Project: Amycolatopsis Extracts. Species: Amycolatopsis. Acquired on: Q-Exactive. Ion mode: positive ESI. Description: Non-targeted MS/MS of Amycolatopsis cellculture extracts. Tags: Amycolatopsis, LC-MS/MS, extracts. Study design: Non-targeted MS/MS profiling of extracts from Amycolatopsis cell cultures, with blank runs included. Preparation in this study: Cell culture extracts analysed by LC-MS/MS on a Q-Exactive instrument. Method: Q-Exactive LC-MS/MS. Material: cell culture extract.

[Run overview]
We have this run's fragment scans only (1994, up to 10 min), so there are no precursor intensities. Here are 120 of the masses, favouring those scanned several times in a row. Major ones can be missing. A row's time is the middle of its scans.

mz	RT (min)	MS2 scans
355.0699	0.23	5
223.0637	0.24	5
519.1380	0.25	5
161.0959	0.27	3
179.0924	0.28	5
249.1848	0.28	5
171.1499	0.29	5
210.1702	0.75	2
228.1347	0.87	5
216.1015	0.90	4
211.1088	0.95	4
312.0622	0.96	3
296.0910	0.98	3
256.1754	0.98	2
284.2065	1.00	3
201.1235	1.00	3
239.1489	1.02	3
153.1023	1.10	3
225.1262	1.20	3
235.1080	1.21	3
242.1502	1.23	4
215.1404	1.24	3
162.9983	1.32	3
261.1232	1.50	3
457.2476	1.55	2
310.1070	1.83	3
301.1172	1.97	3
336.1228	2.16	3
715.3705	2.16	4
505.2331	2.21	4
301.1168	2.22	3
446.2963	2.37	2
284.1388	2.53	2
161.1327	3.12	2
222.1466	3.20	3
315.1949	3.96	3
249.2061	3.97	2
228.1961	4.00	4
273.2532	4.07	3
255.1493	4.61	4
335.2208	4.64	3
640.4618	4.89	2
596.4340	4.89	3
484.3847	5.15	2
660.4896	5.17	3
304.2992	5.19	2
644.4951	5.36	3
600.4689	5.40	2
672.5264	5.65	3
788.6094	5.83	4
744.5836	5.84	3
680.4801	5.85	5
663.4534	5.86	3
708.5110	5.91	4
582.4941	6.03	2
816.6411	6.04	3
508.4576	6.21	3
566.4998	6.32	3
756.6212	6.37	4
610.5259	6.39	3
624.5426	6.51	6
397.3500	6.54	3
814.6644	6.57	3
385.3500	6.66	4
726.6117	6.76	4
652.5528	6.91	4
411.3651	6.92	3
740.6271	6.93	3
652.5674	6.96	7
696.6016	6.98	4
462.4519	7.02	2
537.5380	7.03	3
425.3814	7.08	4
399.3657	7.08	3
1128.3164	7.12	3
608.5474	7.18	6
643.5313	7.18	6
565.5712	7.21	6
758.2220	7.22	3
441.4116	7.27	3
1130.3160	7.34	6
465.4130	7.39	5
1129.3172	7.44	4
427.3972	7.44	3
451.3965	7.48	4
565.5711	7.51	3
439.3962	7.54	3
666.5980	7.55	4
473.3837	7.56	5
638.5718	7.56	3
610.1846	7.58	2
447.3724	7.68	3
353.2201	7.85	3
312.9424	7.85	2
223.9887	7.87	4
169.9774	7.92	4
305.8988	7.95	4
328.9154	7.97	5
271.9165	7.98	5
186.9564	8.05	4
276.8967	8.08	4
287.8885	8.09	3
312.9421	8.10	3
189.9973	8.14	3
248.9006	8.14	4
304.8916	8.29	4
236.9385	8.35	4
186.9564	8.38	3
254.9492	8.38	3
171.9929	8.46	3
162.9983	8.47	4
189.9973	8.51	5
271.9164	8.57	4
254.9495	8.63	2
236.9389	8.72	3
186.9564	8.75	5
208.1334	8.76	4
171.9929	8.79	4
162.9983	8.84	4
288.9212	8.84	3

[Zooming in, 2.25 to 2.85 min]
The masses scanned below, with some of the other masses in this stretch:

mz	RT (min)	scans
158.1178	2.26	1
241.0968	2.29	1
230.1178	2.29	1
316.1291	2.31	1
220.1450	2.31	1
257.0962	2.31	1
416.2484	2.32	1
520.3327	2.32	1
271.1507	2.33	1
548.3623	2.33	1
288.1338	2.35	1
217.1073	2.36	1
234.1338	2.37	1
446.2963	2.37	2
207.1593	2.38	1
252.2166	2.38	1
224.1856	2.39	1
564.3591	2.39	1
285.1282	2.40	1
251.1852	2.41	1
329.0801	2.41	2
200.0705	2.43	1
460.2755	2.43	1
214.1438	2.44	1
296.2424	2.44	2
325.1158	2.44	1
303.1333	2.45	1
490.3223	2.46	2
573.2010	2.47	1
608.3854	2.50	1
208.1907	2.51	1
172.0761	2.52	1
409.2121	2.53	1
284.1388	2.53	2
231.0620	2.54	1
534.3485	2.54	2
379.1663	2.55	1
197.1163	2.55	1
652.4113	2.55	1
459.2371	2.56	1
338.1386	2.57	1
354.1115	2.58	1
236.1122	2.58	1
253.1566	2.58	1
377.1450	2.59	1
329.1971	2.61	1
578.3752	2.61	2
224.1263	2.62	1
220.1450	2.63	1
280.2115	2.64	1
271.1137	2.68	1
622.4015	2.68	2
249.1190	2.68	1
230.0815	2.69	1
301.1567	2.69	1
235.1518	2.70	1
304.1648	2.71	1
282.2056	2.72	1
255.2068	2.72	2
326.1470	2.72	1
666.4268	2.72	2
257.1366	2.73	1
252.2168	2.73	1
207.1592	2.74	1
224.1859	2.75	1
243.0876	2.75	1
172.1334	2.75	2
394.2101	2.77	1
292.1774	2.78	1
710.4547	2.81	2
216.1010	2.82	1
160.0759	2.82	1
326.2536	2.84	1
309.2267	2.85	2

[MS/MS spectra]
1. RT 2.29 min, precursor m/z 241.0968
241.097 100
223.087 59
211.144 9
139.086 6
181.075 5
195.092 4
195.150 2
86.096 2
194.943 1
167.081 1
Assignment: Ion C14H13N2O2+, likely [M+H]+ of C14H12N2O2; structure open.
Fragment ions: 195.092 = C13H11N2+; 223.087 = C14H11N2O+; 241.097 = C14H13N2O2+ (precursor)
Chance of each structure for C14H12N2O2 [M+H]+: O=C(O)CCc1nccc2c1[nH]c1ccccc12: 14%; not listed: 86%

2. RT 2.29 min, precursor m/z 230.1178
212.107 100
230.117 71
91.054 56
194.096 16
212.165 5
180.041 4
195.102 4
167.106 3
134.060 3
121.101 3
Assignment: Ion C14H16NO2+, likely [M+H]+ of C14H15NO2; structure open.
Fragment ions: 91.054 = C7H7+; 194.096 = C14H12N+; 212.107 = C14H14NO+; 230.117 = C14H16NO2+ (precursor)

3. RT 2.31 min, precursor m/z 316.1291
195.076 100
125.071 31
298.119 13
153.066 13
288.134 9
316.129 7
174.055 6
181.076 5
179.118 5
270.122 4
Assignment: Ion C16H18N3O4+, likely [M+H]+ of C16H17N3O4; structure open.
Fragment ions: 125.071 = C6H9N2O+; 153.066 = C7H9N2O2+; 174.055 = C10H8NO2+; 179.118 = C10H15N2O+; 181.076 = C12H9N2+; 195.076 = C9H11N2O3+; 270.122 = C15H16N3O2+; 288.134 = C15H18N3O3+; 298.119 = C16H16N3O3+; 316.129 = C16H18N3O4+ (precursor)
Chance of each structure for C16H17N3O4 [M+H]+: Asperochramide D, O=C1NC(CC2(O)C(=O)Nc3ccccc32)C(=O)N2CCCC12: 8%; O=CNc1ccccc1C(=O)CC1NC(=O)C2CCCN2C1=O (in silico): 4%; not listed: 88%

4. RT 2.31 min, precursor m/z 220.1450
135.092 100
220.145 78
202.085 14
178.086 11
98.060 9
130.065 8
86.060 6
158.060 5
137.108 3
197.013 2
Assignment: Best ion formula, uncertain: C12H18N3O+.
Fragment ions: 86.060 = C4H8NO+; 98.060 = C5H8NO+; 130.065 = C9H8N+; 135.092 = C8H11N2+; 220.145 = C12H18N3O+ (precursor)

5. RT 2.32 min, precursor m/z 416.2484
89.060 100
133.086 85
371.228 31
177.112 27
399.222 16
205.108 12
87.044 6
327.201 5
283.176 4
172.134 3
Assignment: Ion C17H38NO10+, likely [M+NH4]+ of C17H34O10; structure open.
Fragment ions: 87.044 = C4H7O2+; 89.060 = C4H9O2+; 133.086 = C6H13O3+; 177.112 = C8H17O4+; 205.108 = C9H17O5+; 283.176 = C12H27O7+; 327.201 = C14H31O8+; 371.228 = C16H35O9+; 399.222 = C17H35O10+
Chance of each structure for C17H34O10 [M+NH4]+: O=COCCOCCOCCOCCOCCOCCOCCOCCO (in silico): 20%; not listed: 80%

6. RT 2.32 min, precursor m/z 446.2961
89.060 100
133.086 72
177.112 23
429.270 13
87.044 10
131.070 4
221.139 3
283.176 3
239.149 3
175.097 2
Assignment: Ion C19H44NO10+, likely [M+NH4]+ of C19H40O10; structure open. Class: Organooxygen compounds.
Fragment ions: 87.044 = C4H7O2+; 89.060 = C4H9O2+; 131.070 = C6H11O3+; 133.086 = C6H13O3+; 177.112 = C8H17O4+; 429.270 = C19H41O10+
Chance of each structure for C19H40O10 [M+NH4]+: CC(O)COCCOCCOCCOCCOCCOCCOCCOCCO: 27%; CC(CO)OCCOCCOCCOCCOCCOCCOCCOCCO (in silico): 9%; nonaethylene glycol monomethyl ether, COCCOCCOCCOCCOCCOCCOCCOCCOCCO: 7%; OCCCOCCOCCOCCOCCOCCOCCOCCOCCO (in silico): 4%; not listed: 53%

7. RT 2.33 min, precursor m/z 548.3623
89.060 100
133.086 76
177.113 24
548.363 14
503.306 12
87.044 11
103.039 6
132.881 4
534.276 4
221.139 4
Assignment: Ion C24H54NO12+, likely [M+NH4]+ of C24H50O12; structure open. Class: Organooxygen compounds.
Fragment ions: 87.044 = C4H7O2+; 89.060 = C4H9O2+; 103.039 = C4H7O3+; 133.086 = C6H13O3+; 177.113 = C8H17O4+; 503.306 = C22H47O12+; 548.363 = C24H54NO12+ (precursor)
Chance of each structure for C24H50O12 [M+NH4]+: CCOCCOCCOCCOCCOCCOCCOCCOCCOCCOCCOCCO (in silico): 13%; not listed: 87%

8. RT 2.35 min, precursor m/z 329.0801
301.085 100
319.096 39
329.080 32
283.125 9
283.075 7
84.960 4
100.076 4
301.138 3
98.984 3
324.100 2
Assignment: Best ion formula, uncertain: C21H13O4+.
Fragment ions: 283.075 = C20H11O2+; 301.085 = C20H13O3+; 329.080 = C21H13O4+ (precursor)

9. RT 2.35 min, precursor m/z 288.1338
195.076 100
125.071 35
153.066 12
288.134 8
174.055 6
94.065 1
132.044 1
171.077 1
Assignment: The ion is C15H18N3O3+.
Fragment ions: 125.071 = C6H9N2O+; 153.066 = C7H9N2O2+; 174.055 = C10H8NO2+; 195.076 = C9H11N2O3+; 288.134 = C15H18N3O3+ (precursor)

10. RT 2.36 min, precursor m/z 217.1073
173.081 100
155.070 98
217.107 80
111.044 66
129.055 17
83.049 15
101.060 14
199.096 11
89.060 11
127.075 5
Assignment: The ion is C10H17O5+.
Fragment ions: 83.049 = C5H7O+; 89.060 = C4H9O2+; 101.060 = C5H9O2+; 111.044 = C6H7O2+; 127.075 = C7H11O2+; 129.055 = C6H9O3+; 155.070 = C8H11O3+; 173.081 = C8H13O4+; 199.096 = C10H15O4+; 217.107 = C10H17O5+ (precursor)

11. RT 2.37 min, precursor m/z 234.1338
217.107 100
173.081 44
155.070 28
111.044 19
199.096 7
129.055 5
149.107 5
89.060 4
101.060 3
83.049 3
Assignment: The ion is C10H20NO5+.
Fragment ions: 111.044 = C6H7O2+; 129.055 = C6H9O3+; 155.070 = C8H11O3+; 173.081 = C8H13O4+; 199.096 = C10H15O4+; 217.107 = C10H17O5+

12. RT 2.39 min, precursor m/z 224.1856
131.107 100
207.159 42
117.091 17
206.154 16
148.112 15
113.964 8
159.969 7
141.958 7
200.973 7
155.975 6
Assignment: Ion C10H26NO4+, likely [M+NH4]+ of C10H22O4; structure open. Class: Organooxygen compounds.
Fragment ions: 117.091 = C6H13O2+; 131.107 = C7H15O2+; 207.159 = C10H23O4+
Chance of each structure for C10H22O4 [M+NH4]+: COCC(C)OCC(C)OCC(C)O: 14%; 3-[3-(3-methoxypropoxy)propoxy]propan-1-ol, COCCCOCCCOCCCO: 5%; not listed: 81%

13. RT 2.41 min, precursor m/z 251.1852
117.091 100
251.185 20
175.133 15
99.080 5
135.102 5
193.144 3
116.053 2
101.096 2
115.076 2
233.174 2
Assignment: The ion is C12H27O5+. Class: Organooxygen compounds.
Fragment ions: 99.080 = C6H11O+; 117.091 = C6H13O2+; 135.102 = C6H15O3+; 175.133 = C9H19O3+; 251.185 = C12H27O5+ (precursor)

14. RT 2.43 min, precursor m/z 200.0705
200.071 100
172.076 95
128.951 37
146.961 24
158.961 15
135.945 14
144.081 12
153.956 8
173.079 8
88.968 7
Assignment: The ion is C12H10NO2+.
Fragment ions: 144.081 = C10H10N+; 172.076 = C11H10NO+; 200.071 = C12H10NO2+ (precursor)

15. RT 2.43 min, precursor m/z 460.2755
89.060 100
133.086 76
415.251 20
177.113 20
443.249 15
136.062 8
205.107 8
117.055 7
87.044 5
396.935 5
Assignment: Ion C19H42NO11+, likely [M+NH4]+ of C19H38O11; structure open. Class: Carboxylic acids and derivatives.
Fragment ions: 87.044 = C4H7O2+; 89.060 = C4H9O2+; 117.055 = C5H9O3+; 133.086 = C6H13O3+; 177.113 = C8H17O4+; 205.107 = C9H17O5+; 415.251 = C18H39O10+; 443.249 = C19H39O11+
Chance of each structure for C19H38O11 [M+NH4]+: O=COCCOCCOCCOCCOCCOCCOCCOCCOCCO (in silico): 18%; O=C(O)CCOCCOCCOCCOCCOCCOCCOCCOCCO: 12%; not listed: 70%

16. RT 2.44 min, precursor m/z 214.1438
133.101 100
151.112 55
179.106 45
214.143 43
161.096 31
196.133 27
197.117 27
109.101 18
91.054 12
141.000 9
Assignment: The ion is C11H20NO3+.
Fragment ions: 91.054 = C7H7+; 109.101 = C8H13+; 133.101 = C10H13+; 151.112 = C10H15O+; 161.096 = C11H13O+; 179.106 = C11H15O2+; 196.133 = C11H18NO2+; 197.117 = C11H17O3+; 214.143 = C11H20NO3+ (precursor)

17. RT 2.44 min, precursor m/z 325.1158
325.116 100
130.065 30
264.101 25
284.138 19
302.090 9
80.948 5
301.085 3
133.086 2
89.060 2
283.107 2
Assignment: Ion C16H18N2NaO4+, likely [M+Na]+ of C16H18N2O4; structure open. Another ion of the same compound would help confirm this.
Fragment ions: 130.065 = C9H8N+; 264.101 = C15H15NNaO2+; 283.107 = C16H15N2O3+; 325.116 = C16H18N2NaO4+ (precursor)

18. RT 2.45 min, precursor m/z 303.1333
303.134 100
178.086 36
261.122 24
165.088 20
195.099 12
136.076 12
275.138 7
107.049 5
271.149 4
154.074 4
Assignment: Appears at about the same time as scan 17, and the two masses fit one molecule, C16H18N2O4, as [M+Na]+ there and [M+H]+ here. So this ion is probably C16H19N2O4+.
Fragment ions: 107.049 = C7H7O+; 136.076 = C8H10NO+; 154.074 = C7H10N2O2+•; 178.086 = C10H12NO2+; 261.122 = C14H17N2O3+; 275.138 = C15H19N2O3+; 303.134 = C16H19N2O4+ (precursor)
Chance of each structure for C16H18N2O4 [M+H]+: CC(=O)Oc1ccc(CC2NC(=O)C3CCCN3C2=O)cc1 (in silico): 13%; not listed: 87%

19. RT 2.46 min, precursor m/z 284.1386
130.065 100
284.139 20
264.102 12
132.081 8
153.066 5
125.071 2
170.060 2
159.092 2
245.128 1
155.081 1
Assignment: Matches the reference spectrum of cyclo(L-Trp-L-Pro). Formula C16H17N3O2, ion [M+H]+, structure O=C1NC(Cc2c[nH]c3ccccc23)C(=O)N2CCCC12. Compound class: Organic acids and derivatives > Carboxylic acids and derivatives.
Fragment ions: 125.071 = C6H9N2O+; 130.065 = C9H8N+ indolylmethyl (quinolinium); 132.081 = C9H10N+; 153.066 = C7H9N2O2+; 155.081 = C7H11N2O2+; 159.092 = C10H11N2+ tryptophan immonium; 170.060 = C11H8NO+; 284.139 = C16H18N3O2+ (precursor)

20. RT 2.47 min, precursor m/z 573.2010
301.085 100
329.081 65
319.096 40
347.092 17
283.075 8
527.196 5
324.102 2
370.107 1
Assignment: Tentative formulas, best first: C35H29N2O6+ 0.10. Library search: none.

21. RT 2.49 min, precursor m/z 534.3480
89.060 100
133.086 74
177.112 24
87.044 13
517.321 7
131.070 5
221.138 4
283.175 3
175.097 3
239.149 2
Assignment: Ion C23H52NO12+, likely [M+NH4]+ of C23H48O12; structure open. Class: Organooxygen compounds.
Fragment ions: 87.044 = C4H7O2+; 89.060 = C4H9O2+; 131.070 = C6H11O3+; 133.086 = C6H13O3+; 177.112 = C8H17O4+; 517.321 = C23H49O12+

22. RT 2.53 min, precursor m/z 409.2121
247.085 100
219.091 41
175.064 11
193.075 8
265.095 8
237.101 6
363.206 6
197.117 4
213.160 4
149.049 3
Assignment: Reads as metal adduct ion.

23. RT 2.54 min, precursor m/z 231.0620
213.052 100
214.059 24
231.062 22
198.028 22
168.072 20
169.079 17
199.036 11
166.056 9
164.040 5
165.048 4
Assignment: Ion C9H15N2OS2+, likely [M+H]+ of C9H14N2OS2; structure open.
Fragment ions: 165.048 = C8H9N2S+; 168.072 = C8H12N2S+•; 169.079 = C8H13N2S+; 198.028 = C8H10N2S2+•; 199.036 = C8H11N2S2+; 213.052 = C9H13N2S2+; 214.059 = C9H14N2S2+•; 231.062 = C9H15N2OS2+ (precursor)

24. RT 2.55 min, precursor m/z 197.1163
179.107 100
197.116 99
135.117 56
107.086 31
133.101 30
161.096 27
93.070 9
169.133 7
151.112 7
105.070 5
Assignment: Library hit: Loliolide; C11H16O3; [M+H]+; CC1(C)CC(O)CC2(C)OC(=O)C=C12. Isomers are not excluded. Belongs to Benzofurans.
Fragment ions: 93.070 = C7H9+; 105.070 = C8H9+; 107.086 = C8H11+; 133.101 = C10H13+; 135.117 = C10H15+; 151.112 = C10H15O+; 161.096 = C11H13O+; 179.107 = C11H15O2+; 197.116 = C11H17O3+ (precursor)

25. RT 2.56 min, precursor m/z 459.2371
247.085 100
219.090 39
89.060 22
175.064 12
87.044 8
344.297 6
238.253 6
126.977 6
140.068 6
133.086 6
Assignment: Low-mass fragments fit 89.060 C4H9O2+, 87.044 C4H7O2+. Formula: undetermined. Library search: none.

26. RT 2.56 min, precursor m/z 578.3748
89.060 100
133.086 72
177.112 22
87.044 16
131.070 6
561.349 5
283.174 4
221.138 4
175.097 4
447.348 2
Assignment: Ion C25H56NO13+, likely [M+NH4]+ of C25H52O13; structure open. Class: Organooxygen compounds.
Fragment ions: 87.044 = C4H7O2+; 89.060 = C4H9O2+; 131.070 = C6H11O3+; 133.086 = C6H13O3+; 177.112 = C8H17O4+; 561.349 = C25H53O13+

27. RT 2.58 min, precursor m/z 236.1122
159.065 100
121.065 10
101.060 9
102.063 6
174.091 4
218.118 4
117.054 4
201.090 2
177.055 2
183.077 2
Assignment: Likely triacetin, CC(=O)OCC(COC(C)=O)OC(C)=O (C9H14O6, [M+NH4]+).
Fragment ions: 101.060 = C5H9O2+; 121.065 = C8H9O+; 159.065 = C7H11O4+
Chance of each structure for C9H14O6 [M+NH4]+: triacetin, CC(=O)OCC(COC(C)=O)OC(C)=O: 71%; 1,1-diacetyloxypropan-2-yl acetate, CC(=O)OC(C)C(OC(C)=O)OC(C)=O: 6%; not listed: 23%

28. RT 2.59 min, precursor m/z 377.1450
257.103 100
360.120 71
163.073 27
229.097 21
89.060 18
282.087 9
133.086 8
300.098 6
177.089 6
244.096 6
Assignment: Likely Riboflavin, Cc1cc2nc3c(=O)[nH]c(=O)nc-3n(CC(O)C(O)C(O)CO)c2cc1C (C17H20N4O6, [M+H]+). Class: Pteridines and derivatives.
Fragment ions: 89.060 = C4H9O2+; 133.086 = C6H13O3+; 229.097 = C13H13N2O2+; 282.087 = C15H12N3O3+; 300.098 = C15H14N3O4+; 360.120 = C17H18N3O6+
Chance of each structure for C17H20N4O6 [M+H]+: Riboflavin, Cc1cc2nc3c(=O)[nH]c(=O)nc-3n(CC(O)C(O)C(O)CO)c2cc1C: 78%; not listed: 22%

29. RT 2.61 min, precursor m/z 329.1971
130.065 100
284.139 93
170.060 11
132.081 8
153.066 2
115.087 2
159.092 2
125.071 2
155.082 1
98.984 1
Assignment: Losses from the precursor: C2H7N to 284.139. Tentative formulas, best first: C18H25N4O2+ 0.83. If right, neutral C18H24N4O2, [M+H]+. If C18H25N4O2+: peaks explained: 284.139 C16H18N3O2+, 170.060 C11H8NO+, 132.081 C9H10N+, 130.065 C9H8N+. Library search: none.

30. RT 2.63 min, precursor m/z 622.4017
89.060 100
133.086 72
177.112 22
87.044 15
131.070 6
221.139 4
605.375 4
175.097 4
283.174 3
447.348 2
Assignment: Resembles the [M+NH4]+ spectrum of dodecaethylene glycol (OCCOCCOCCOCCOCCOCCOCCOCCOCCOCCOCCOCCO, m/z 564.3590); the precursor differs by +C3H6O. Formula C27H56O14, [M+NH4]+. Treat the relationship as a lead only.
Fragment ions: 87.044 = C4H7O2+; 89.060 = C4H9O2+; 131.070 = C6H11O3+; 133.086 = C6H13O3+; 175.097 = C8H15O4+; 177.112 = C8H17O4+; 221.139 = C10H21O5+; 605.375 = C27H57O14+

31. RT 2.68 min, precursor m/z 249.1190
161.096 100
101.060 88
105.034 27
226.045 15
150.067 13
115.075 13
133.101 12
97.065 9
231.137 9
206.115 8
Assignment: Formula: undetermined. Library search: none.

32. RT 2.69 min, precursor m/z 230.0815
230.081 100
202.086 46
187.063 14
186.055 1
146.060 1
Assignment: Ion C13H12NO3+, likely [M+H]+ of C13H11NO3; structure open.
Fragment ions: 187.063 = C11H9NO2+•; 202.086 = C12H12NO2+; 230.081 = C13H12NO3+ (precursor)

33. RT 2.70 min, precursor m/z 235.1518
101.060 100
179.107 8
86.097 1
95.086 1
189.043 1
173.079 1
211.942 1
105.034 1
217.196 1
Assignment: Formula: undetermined. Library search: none.

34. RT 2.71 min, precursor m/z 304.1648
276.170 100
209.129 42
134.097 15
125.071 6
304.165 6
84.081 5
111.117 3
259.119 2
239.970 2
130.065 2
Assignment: Ion C16H22N3O3+, likely [M+H]+ of C16H21N3O3; structure open. Class: Carboxylic acids and derivatives.
Fragment ions: 84.081 = C5H10N+; 125.071 = C6H9N2O+; 134.097 = C9H12N+; 209.129 = C11H17N2O2+; 276.170 = C15H22N3O2+; 304.165 = C16H22N3O3+ (precursor)

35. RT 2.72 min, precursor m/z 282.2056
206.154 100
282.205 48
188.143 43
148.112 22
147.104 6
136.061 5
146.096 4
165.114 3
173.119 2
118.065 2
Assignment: Ion C16H28NO3+, likely [M+H]+ of C16H27NO3; structure open. Class: Benzene and substituted derivatives.
Fragment ions: 148.112 = C10H14N+; 188.143 = C13H18N+; 206.154 = C13H20NO+; 282.205 = C16H28NO3+ (precursor)

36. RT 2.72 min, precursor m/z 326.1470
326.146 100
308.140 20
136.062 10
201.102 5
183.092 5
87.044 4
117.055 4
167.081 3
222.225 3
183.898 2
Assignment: Comes out with scan 34, and the two masses fit one molecule, C16H21N3O3, as [M+H]+ there and [M+Na]+ here. The ion is then C16H21N3NaO3+.
Fragment ions: 87.044 = C4H7O2+; 117.055 = C5H9O3+; 167.081 = C8H11N2O2+; 183.092 = C12H11N2+; 201.102 = C12H13N2O+; 326.146 = C16H21N3NaO3+ (precursor)

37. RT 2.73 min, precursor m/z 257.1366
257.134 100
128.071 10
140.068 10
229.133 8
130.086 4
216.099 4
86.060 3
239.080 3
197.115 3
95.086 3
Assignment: Losses from the precursor: C2H4O2 to 197.115. Low-mass fragments fit 95.086 C7H11+, 86.060 C4H8NO+. Formula: undetermined. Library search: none.

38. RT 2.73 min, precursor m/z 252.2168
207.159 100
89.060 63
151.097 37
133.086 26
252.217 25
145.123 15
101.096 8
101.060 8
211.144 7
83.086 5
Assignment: Ion C12H30NO4+, likely [M+NH4]+ of C12H26O4; structure open. Class: Organooxygen compounds.
Fragment ions: 83.086 = C6H11+; 89.060 = C4H9O2+; 101.060 = C5H9O2+; 101.096 = C6H13O+; 133.086 = C6H13O3+; 151.097 = C6H15O4+; 207.159 = C10H23O4+; 252.217 = C12H30NO4+ (precursor)

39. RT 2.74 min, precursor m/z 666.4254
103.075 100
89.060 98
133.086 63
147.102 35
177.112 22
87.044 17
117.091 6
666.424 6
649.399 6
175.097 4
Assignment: Likely COCCOCCOCCOCCOCCOCCOCCOCCOCCOCCOCCOCCOCCOCCO (C29H60O15, [M+NH4]+). Class: Organooxygen compounds.
Fragment ions: 87.044 = C4H7O2+; 89.060 = C4H9O2+; 103.075 = C5H11O2+; 117.091 = C6H13O2+; 133.086 = C6H13O3+; 147.102 = C7H15O3+; 177.112 = C8H17O4+; 649.399 = C29H61O15+; 666.424 = C29H64NO15+ (precursor)
Chance of each structure for C29H60O15 [M+NH4]+: COCCOCCOCCOCCOCCOCCOCCOCCOCCOCCOCCOCCOCCOCCO: 72%; not listed: 28%

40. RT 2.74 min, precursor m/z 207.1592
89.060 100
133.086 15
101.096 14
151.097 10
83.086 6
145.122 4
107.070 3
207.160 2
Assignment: [M+H]+ of C10H22O4: Triethylene glycol monobutyl ether, CCCCOCCOCCOCCO. Class: Organooxygen compounds.
Fragment ions: 83.086 = C6H11+; 89.060 = C4H9O2+; 101.096 = C6H13O+; 133.086 = C6H13O3+; 151.097 = C6H15O4+; 207.160 = C10H23O4+ (precursor)
Chance of each structure for C10H22O4 [M+H]+: Triethylene glycol monobutyl ether, CCCCOCCOCCOCCO: 98%; not listed: 2%

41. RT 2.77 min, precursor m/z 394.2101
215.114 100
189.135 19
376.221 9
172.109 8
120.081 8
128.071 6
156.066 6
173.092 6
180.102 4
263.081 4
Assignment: Low-mass fragments fit 128.071 C6H10NO2+, 120.081 C8H10N+. Formula: undetermined. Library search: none.

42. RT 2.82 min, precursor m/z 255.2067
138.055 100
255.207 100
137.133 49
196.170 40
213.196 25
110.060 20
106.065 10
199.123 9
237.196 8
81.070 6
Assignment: Best ion formula, uncertain: C14H27N2O2+.
Fragment ions: 81.070 = C6H9+; 106.065 = C7H8N+; 110.060 = C6H8NO+; 137.133 = C10H17+; 138.055 = C7H8NO2+; 196.170 = C12H22NO+; 213.196 = C12H25N2O+; 237.196 = C14H25N2O+; 255.207 = C14H27N2O2+ (precursor)

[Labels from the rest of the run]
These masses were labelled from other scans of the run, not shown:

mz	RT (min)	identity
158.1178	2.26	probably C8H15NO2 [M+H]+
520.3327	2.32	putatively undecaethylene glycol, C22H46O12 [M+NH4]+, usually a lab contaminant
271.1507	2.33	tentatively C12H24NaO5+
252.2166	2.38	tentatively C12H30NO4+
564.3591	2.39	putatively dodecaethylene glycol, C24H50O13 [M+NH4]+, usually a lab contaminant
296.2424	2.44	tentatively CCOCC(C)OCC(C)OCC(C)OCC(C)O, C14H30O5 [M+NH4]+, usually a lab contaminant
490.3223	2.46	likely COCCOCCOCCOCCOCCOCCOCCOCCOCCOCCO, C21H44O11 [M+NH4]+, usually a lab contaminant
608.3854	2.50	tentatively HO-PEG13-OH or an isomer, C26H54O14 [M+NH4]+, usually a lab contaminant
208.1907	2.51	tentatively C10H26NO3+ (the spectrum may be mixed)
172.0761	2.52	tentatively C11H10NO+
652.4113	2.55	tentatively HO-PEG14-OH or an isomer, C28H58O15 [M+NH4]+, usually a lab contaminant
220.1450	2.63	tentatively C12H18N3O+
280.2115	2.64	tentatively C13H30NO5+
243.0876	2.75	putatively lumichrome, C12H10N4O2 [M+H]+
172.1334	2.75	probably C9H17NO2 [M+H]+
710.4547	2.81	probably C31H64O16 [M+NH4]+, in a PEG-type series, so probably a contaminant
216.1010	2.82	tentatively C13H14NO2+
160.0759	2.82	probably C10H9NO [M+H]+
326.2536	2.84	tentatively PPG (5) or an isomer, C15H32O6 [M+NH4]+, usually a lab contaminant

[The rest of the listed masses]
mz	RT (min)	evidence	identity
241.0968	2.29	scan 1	probably C14H12N2O2 [M+H]+
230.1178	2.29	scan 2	probably C14H15NO2 [M+H]+
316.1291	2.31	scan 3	probably C16H17N3O4 [M+H]+
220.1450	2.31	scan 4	tentatively C12H18N3O+
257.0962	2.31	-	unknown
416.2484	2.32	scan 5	probably C17H34O10 [M+NH4]+, in a PEG-type series, so probably a contaminant
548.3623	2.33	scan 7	probably C24H50O12 [M+NH4]+
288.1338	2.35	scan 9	C15H18N3O3+
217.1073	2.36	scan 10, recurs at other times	C10H17O5+ (perhaps background, or a peak's tail)
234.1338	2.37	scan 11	C10H20NO5+
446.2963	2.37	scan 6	probably C19H40O10 [M+NH4]+, in a PEG-type series, so probably a contaminant
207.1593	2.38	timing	probably [M+H]+ of the molecule that gives 224.1856 (C10H22O4)
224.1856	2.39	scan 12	probably C10H22O4 [M+NH4]+
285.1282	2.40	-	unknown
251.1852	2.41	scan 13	C12H27O5+
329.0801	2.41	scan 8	tentatively C21H13O4+
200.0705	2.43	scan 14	C12H10NO2+
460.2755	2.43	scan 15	probably C19H38O11 [M+NH4]+, in a PEG-type series, so probably a contaminant
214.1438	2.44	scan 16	C11H20NO3+
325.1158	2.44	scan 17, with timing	probably [M+Na]+ of the molecule that gives 303.1333 (C16H18N2O4)
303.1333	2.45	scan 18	probably C16H18N2O4 [M+H]+
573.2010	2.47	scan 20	unknown
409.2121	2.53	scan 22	probably a metal adduct ion
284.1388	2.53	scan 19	putatively cyclo(L-Trp-L-Pro), C16H17N3O2 [M+H]+
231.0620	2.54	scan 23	probably C9H14N2OS2 [M+H]+
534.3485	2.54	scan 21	probably C23H48O12 [M+NH4]+, in a PEG-type series, so probably a contaminant
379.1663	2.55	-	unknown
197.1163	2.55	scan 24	putatively Loliolide, C11H16O3 [M+H]+
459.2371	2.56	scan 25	unknown
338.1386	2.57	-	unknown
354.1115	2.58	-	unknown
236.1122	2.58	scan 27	likely triacetin, C9H14O6 [M+NH4]+
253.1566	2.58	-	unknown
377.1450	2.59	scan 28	likely Riboflavin, C17H20N4O6 [M+H]+
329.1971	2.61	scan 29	unknown
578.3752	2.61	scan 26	probably C25H52O13 [M+NH4]+, in a PEG-type series, so probably a contaminant
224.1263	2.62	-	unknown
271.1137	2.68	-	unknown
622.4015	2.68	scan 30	probably C27H56O14 [M+NH4]+, in a PEG-type series, so probably a contaminant
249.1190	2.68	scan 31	unknown
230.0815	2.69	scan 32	probably C13H11NO3 [M+H]+
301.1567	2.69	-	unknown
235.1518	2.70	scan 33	unknown
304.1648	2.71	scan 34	probably C16H21N3O3 [M+H]+
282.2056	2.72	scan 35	probably C16H27NO3 [M+H]+
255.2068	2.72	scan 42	tentatively C14H27N2O2+
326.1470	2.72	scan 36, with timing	probably [M+Na]+ of the molecule that gives 304.1648 (C16H21N3O3)
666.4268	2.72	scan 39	likely COCCOCCOCCOCCOCCOCCOCCOCCOCCOCCOCCOCCOCCOCCO, C29H60O15 [M+NH4]+, usually a lab contaminant
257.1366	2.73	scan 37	unknown
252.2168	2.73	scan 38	probably C12H26O4 [M+NH4]+
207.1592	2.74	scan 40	Triethylene glycol monobutyl ether, C10H22O4 [M+H]+, usually a lab contaminant
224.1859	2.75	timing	probably [M+NH4]+ of the molecule that gives 207.1592 (Triethylene glycol monobutyl ether), usually a lab contaminant
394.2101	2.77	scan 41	unknown
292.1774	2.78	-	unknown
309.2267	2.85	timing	probably [M+H]+ of the molecule that gives 326.2536 (tentatively PPG (5) or an isomer), usually a lab contaminant

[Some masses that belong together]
- At 2.39 min, 2 masses probably come from one molecule, C10H22O4: 224.1856 [M+NH4]+ and 207.1593 [M+H]+.
- At 2.45 min, 2 masses probably come from one molecule, C16H18N2O4: 303.1333 [M+H]+ and 325.1158 [M+Na]+.
- At 2.71 min, 2 masses probably come from one molecule, C16H21N3O3: 304.1648 [M+H]+ and 326.1470 [M+Na]+.
- At 2.74 min, 2 masses probably come from one molecule, Triethylene glycol monobutyl ether (C10H22O4), usually a lab contaminant: 207.1592 [M+H]+ and 224.1859 [M+NH4]+.
- At 2.84 min, 2 masses probably come from one molecule, tentatively PPG (5) or an isomer (C15H32O6), usually a lab contaminant: 326.2536 [M+NH4]+ and 309.2267 [M+H]+.